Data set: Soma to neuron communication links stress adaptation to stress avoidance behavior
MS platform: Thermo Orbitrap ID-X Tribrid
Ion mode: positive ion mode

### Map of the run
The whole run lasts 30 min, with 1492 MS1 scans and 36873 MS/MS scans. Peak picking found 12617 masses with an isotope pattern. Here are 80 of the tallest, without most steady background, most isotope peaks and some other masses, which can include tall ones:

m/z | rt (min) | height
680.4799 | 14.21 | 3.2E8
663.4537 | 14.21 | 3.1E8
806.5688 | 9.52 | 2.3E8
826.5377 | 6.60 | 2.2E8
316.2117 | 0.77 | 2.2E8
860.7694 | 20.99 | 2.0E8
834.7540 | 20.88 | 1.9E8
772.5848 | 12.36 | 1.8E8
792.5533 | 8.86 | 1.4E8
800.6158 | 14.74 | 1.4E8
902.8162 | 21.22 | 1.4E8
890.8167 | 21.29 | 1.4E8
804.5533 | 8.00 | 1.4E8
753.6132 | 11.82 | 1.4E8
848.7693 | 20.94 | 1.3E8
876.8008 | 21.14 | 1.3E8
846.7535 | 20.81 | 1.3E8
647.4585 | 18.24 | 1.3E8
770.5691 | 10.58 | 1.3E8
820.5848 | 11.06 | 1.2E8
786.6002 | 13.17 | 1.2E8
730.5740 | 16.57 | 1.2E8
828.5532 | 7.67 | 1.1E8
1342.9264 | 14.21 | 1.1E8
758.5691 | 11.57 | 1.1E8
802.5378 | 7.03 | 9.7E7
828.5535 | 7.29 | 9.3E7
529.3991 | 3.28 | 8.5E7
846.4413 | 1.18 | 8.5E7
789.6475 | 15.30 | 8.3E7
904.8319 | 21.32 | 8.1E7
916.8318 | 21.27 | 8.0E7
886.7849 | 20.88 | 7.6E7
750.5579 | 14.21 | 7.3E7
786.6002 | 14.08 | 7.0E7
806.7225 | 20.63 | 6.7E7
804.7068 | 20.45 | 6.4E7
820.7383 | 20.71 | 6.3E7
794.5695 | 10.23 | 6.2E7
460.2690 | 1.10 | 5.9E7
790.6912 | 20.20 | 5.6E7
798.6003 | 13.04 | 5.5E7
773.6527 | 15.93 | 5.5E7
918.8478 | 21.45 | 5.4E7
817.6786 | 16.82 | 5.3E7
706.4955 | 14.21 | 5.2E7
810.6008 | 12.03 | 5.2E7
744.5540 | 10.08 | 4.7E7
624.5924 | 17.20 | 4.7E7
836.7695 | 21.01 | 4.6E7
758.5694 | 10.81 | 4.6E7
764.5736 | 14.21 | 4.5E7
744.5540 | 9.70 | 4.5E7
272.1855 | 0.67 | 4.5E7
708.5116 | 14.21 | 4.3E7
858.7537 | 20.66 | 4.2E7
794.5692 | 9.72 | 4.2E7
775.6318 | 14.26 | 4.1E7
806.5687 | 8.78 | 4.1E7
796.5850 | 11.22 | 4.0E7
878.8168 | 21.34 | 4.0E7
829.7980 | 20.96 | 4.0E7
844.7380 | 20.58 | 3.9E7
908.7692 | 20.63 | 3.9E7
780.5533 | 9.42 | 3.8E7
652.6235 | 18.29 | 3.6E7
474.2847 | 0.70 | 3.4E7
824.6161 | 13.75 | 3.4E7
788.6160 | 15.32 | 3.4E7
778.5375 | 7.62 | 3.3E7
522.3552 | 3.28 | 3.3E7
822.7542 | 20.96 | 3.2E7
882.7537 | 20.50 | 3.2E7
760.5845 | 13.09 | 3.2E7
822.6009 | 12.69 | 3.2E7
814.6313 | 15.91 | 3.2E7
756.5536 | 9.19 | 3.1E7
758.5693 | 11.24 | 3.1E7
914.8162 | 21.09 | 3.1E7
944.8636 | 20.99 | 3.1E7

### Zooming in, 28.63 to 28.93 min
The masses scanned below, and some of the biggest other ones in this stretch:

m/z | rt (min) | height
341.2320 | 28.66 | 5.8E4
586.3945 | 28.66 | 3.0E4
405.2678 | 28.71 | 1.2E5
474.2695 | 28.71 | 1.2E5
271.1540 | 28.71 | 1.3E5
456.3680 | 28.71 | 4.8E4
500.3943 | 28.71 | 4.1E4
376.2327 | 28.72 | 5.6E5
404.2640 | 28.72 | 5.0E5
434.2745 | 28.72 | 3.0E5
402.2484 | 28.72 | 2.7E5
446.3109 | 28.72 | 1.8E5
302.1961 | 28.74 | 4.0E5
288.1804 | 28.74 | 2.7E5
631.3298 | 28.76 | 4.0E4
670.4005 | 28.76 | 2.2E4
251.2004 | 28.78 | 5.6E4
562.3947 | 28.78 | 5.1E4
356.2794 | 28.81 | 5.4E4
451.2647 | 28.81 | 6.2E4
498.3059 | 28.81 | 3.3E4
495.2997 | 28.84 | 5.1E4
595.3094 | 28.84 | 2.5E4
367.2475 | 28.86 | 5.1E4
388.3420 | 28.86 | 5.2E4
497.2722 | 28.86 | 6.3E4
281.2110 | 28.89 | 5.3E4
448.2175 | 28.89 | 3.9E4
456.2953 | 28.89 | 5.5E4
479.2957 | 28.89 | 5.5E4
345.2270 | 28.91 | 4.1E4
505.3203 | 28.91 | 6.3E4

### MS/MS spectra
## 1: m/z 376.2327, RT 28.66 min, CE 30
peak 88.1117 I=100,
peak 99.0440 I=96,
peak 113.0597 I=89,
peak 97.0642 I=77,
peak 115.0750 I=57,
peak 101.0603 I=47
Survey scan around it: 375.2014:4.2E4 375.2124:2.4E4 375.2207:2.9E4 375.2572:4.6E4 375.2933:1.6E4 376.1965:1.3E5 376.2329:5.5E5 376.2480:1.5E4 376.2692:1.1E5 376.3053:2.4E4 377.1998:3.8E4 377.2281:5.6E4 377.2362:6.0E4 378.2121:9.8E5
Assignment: Ion formula probably C18H34NO7+.
Assigned peaks:
m/z 88.1117 C5H14N+
m/z 97.0642 C6H9O+
m/z 99.0440 C5H7O2+
m/z 101.0603 C5H9O2+
m/z 113.0597 C6H9O2+
m/z 115.0750 C6H11O2+

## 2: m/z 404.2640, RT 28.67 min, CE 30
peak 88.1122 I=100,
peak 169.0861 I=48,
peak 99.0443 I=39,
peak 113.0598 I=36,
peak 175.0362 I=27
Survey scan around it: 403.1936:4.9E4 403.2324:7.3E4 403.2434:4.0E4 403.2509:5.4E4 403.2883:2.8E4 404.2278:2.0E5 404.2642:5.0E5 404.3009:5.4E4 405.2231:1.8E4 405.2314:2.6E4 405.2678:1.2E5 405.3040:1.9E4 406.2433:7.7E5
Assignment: Ion formula probably C20H38NO7+. This scan alone may not settle the call.
Assigned peaks:
m/z 88.1122 C5H14N+
m/z 99.0443 C5H7O2+
m/z 113.0598 C6H9O2+
m/z 169.0861 C9H13O3+

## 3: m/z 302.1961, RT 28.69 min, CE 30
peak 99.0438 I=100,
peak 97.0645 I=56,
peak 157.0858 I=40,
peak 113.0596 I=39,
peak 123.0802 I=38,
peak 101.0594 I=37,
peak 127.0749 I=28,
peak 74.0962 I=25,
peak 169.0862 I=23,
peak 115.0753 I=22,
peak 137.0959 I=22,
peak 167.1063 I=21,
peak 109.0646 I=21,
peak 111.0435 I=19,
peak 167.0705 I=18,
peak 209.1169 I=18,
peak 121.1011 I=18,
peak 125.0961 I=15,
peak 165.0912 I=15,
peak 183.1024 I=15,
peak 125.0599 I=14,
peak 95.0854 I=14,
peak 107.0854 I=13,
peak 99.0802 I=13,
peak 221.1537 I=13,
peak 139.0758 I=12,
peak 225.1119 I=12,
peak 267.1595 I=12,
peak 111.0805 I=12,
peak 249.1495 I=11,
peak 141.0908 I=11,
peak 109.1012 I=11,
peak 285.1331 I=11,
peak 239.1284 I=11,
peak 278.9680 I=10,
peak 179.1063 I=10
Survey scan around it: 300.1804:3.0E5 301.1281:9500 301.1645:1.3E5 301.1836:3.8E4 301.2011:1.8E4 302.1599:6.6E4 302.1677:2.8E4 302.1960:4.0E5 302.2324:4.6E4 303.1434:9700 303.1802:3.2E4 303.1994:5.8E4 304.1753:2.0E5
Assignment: Composition C15H28NO5+; not identified further.
Assigned peaks:
m/z 95.0854 C7H11+
m/z 97.0645 C6H9O+
m/z 99.0438 C5H7O2+
m/z 99.0802 C6H11O+
m/z 101.0594 C5H9O2+
m/z 107.0854 C8H11+
m/z 109.0646 C7H9O+
m/z 109.1012 C8H13+
m/z 111.0435 C6H7O2+
m/z 111.0805 C7H11O+
m/z 113.0596 C6H9O2+
m/z 115.0753 C6H11O2+
m/z 121.1011 C9H13+
m/z 123.0802 C8H11O+
m/z 125.0599 C7H9O2+
m/z 125.0961 C8H13O+
m/z 127.0749 C7H11O2+
m/z 137.0959 C9H13O+
m/z 139.0758 C8H11O2+
m/z 141.0908 C8H13O2+
m/z 157.0858 C8H13O3+
m/z 165.0912 C10H13O2+
m/z 167.1063 C10H15O2+
m/z 169.0862 C9H13O3+
m/z 209.1169 C12H17O3+
m/z 221.1537 C14H21O2+
m/z 225.1119 C12H17O4+
m/z 267.1595 C15H23O4+ (H2O + NH3 lost)

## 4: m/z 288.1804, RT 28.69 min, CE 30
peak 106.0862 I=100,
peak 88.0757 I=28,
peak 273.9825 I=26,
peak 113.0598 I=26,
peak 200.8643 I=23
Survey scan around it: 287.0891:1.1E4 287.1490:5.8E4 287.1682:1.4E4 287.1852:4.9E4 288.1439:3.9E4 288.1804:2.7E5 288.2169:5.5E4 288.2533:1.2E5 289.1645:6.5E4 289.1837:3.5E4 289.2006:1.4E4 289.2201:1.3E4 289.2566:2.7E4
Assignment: Ion formula probably C14H26NO5+.
Assigned peaks:
m/z 88.0757 C4H10NO+
m/z 106.0862 C4H12NO2+
m/z 113.0598 C6H9O2+

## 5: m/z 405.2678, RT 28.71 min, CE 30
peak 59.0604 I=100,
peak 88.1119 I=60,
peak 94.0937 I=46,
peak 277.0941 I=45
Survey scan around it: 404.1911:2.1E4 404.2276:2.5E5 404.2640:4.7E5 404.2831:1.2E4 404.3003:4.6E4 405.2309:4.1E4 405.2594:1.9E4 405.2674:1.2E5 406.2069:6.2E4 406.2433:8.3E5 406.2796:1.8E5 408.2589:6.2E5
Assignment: Ion formula probably C20H38NO7+. The selected precursor is its M+1 isotope peak.

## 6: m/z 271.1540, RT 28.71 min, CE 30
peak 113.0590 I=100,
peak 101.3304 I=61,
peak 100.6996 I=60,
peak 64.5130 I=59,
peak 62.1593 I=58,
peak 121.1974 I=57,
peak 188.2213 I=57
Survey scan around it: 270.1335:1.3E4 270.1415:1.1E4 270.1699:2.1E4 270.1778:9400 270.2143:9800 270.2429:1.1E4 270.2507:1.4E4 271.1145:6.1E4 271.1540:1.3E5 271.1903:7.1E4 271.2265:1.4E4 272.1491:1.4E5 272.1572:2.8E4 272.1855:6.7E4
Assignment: Ion formula probably C14H23O5+. Another ion of the same compound would help confirm this. Much of the strong signal is not assigned to this ion. The spectrum may be mixed.

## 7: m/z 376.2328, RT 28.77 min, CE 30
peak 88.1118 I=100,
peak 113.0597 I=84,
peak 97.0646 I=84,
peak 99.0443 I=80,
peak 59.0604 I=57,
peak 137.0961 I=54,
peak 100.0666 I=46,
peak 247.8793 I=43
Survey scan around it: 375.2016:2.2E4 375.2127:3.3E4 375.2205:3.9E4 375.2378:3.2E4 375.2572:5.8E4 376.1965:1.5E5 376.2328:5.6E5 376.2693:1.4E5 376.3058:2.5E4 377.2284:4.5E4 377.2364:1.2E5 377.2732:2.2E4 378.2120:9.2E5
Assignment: Ion formula probably C18H34NO7+. This scan alone may not settle the call.
Assigned peaks:
m/z 88.1118 C5H14N+
m/z 97.0646 C6H9O+
m/z 99.0443 C5H7O2+
m/z 113.0597 C6H9O2+
m/z 137.0961 C9H13O+

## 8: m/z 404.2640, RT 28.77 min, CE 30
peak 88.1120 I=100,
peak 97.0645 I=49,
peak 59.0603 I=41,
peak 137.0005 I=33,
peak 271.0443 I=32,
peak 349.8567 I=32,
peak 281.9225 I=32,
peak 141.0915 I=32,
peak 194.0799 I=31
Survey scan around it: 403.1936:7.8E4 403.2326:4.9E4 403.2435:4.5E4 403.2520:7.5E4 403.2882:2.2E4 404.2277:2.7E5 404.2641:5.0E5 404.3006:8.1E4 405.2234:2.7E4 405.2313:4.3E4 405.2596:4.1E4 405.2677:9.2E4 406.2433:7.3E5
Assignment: Ion formula probably C20H38NO7+. This scan alone may not settle the call.
Assigned peaks:
m/z 88.1120 C5H14N+
m/z 97.0645 C6H9O+
m/z 141.0915 C8H13O2+
m/z 194.0799 C10H12NO3+

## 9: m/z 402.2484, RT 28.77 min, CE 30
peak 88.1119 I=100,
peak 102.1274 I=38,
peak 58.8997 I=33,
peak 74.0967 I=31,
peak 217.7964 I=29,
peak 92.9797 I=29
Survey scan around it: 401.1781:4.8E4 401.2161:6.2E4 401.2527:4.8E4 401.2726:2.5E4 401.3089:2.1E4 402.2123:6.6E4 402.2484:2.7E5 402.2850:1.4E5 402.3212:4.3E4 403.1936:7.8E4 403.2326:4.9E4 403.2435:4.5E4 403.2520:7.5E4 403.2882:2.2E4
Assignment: Composition C20H36NO7+; not identified further. Another ion of the same compound would help confirm this.
Assigned peaks:
m/z 74.0967 C4H12N+
m/z 88.1119 C5H14N+
m/z 102.1274 C6H16N+

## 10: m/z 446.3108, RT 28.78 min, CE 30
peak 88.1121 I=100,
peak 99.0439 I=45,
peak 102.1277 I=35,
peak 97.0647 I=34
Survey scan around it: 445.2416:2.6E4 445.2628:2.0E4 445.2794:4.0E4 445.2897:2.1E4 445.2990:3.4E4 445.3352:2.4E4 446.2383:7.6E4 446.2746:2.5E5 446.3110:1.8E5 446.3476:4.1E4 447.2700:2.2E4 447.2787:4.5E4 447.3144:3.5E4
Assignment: Ion formula probably C23H44NO7+. This scan alone may not settle the call. The spectrum may be mixed.
Assigned peaks:
m/z 88.1121 C5H14N+
m/z 97.0647 C6H9O+
m/z 99.0439 C5H7O2+
m/z 102.1277 C6H16N+

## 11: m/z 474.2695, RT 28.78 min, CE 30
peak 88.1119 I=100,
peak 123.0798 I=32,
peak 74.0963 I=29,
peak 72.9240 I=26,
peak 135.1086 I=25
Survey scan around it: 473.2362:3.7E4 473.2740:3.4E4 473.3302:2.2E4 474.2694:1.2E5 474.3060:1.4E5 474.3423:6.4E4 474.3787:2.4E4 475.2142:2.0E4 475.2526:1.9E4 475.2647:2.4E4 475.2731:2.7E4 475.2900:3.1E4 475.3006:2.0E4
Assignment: Low-mass fragments fit 123.0798 C8H11O+, 88.1119 C5H14N+, 74.0963 C4H12N+. The spectrum may be mixed.

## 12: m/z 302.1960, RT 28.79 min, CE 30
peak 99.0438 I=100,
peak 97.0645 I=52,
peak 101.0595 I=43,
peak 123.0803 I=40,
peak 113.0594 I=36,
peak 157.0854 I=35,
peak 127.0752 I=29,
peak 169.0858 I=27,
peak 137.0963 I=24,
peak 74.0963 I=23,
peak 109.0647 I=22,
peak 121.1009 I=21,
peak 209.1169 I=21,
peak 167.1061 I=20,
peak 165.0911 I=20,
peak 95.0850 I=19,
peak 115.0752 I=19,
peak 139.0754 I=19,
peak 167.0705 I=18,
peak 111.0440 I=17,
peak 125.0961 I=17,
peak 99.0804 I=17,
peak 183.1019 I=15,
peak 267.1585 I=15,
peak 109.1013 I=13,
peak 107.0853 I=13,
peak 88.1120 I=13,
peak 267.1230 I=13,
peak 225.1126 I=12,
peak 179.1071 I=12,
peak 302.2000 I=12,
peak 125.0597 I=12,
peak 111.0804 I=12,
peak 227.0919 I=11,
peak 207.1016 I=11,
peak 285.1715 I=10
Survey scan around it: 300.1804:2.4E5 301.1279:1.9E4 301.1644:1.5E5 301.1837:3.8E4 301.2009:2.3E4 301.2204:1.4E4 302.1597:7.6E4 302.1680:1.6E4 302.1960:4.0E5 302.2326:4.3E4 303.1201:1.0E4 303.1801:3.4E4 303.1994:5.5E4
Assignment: Composition C15H28NO5+; not identified further.
Assigned peaks:
m/z 95.0850 C7H11+
m/z 97.0645 C6H9O+
m/z 99.0438 C5H7O2+
m/z 99.0804 C6H11O+
m/z 101.0595 C5H9O2+
m/z 107.0853 C8H11+
m/z 109.0647 C7H9O+
m/z 109.1013 C8H13+
m/z 111.0440 C6H7O2+
m/z 111.0804 C7H11O+
m/z 113.0594 C6H9O2+
m/z 115.0752 C6H11O2+
m/z 121.1009 C9H13+
m/z 123.0803 C8H11O+
m/z 125.0597 C7H9O2+
m/z 125.0961 C8H13O+
m/z 127.0752 C7H11O2+
m/z 137.0963 C9H13O+
m/z 139.0754 C8H11O2+
m/z 157.0854 C8H13O3+
m/z 165.0911 C10H13O2+
m/z 167.1061 C10H15O2+
m/z 169.0858 C9H13O3+
m/z 183.1019 C10H15O3+
m/z 207.1016 C12H15O3+
m/z 209.1169 C12H17O3+
m/z 225.1126 C12H17O4+
m/z 267.1585 C15H23O4+ (H2O + NH3 lost)

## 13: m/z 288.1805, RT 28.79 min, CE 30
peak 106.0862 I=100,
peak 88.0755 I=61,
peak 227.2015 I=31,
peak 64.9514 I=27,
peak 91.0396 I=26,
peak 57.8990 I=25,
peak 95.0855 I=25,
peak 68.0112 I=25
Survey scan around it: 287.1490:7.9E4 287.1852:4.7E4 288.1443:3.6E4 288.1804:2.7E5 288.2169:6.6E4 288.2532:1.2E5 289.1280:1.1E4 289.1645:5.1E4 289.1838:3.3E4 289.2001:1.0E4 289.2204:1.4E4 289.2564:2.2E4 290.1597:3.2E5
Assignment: Composition C14H26NO5+; not identified further. This scan alone may not settle the call.
Assigned peaks:
m/z 88.0755 C4H10NO+
m/z 91.0396 C3H7O3+
m/z 95.0855 C7H11+
m/z 106.0862 C4H12NO2+

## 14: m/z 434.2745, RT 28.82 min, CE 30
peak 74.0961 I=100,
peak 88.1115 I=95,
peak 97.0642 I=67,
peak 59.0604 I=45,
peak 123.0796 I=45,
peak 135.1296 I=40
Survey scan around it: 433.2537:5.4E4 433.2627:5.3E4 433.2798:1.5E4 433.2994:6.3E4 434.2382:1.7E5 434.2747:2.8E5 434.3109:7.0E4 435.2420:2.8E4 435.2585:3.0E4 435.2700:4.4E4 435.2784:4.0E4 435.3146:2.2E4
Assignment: Ion formula probably C21H40NO8+. This scan alone may not settle the call. The spectrum may be mixed.
Assigned peaks:
m/z 74.0961 C4H12N+
m/z 88.1115 C5H14N+
m/z 97.0642 C6H9O+
m/z 123.0796 C8H11O+

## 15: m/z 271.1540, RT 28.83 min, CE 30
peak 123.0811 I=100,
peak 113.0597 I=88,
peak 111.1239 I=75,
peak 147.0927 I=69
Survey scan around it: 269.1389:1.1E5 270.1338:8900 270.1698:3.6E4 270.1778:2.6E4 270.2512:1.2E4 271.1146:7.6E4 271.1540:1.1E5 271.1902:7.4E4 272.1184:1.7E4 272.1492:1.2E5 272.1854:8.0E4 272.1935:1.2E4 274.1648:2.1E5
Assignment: Composition C14H23O5+; not identified further. Another ion of the same compound would help confirm this.
Assigned peaks:
m/z 113.0597 C6H9O2+
m/z 123.0811 C8H11O+

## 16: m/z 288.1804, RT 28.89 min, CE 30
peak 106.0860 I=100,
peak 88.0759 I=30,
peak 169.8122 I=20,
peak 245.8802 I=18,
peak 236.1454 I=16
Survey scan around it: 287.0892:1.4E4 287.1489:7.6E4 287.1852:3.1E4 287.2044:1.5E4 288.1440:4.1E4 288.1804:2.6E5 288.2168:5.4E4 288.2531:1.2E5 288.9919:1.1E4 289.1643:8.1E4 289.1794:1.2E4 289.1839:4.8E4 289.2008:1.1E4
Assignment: Composition C14H26NO5+; not identified further.
Assigned peaks:
m/z 88.0759 C4H10NO+
m/z 106.0860 C4H12NO2+

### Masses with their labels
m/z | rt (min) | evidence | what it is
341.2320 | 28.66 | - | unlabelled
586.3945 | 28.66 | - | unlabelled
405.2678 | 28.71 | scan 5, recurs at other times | perhaps an isotope peak of C20H38NO7+ (perhaps background, or a peak's tail)
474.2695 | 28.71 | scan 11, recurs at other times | unlabelled (perhaps background, or a peak's tail)
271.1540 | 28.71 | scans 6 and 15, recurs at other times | tentatively C14H23O5+ (the spectrum may be mixed) (perhaps background, or a peak's tail)
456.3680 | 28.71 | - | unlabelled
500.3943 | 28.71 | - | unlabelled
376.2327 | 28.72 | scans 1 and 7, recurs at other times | tentatively C18H34NO7+ (perhaps background, or a peak's tail)
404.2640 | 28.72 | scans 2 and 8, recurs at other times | tentatively C20H38NO7+ (perhaps background, or a peak's tail)
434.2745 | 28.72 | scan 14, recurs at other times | tentatively C21H40NO8+ (the spectrum may be mixed) (perhaps background, or a peak's tail)
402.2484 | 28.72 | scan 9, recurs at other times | probably C20H36NO7+ (perhaps background, or a peak's tail)
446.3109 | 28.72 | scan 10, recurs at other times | tentatively C23H44NO7+ (the spectrum may be mixed) (perhaps background, or a peak's tail)
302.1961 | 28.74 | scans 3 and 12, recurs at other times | C15H28NO5+ (perhaps background, or a peak's tail)
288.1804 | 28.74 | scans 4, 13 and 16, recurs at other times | tentatively C14H26NO5+ (perhaps background, or a peak's tail)
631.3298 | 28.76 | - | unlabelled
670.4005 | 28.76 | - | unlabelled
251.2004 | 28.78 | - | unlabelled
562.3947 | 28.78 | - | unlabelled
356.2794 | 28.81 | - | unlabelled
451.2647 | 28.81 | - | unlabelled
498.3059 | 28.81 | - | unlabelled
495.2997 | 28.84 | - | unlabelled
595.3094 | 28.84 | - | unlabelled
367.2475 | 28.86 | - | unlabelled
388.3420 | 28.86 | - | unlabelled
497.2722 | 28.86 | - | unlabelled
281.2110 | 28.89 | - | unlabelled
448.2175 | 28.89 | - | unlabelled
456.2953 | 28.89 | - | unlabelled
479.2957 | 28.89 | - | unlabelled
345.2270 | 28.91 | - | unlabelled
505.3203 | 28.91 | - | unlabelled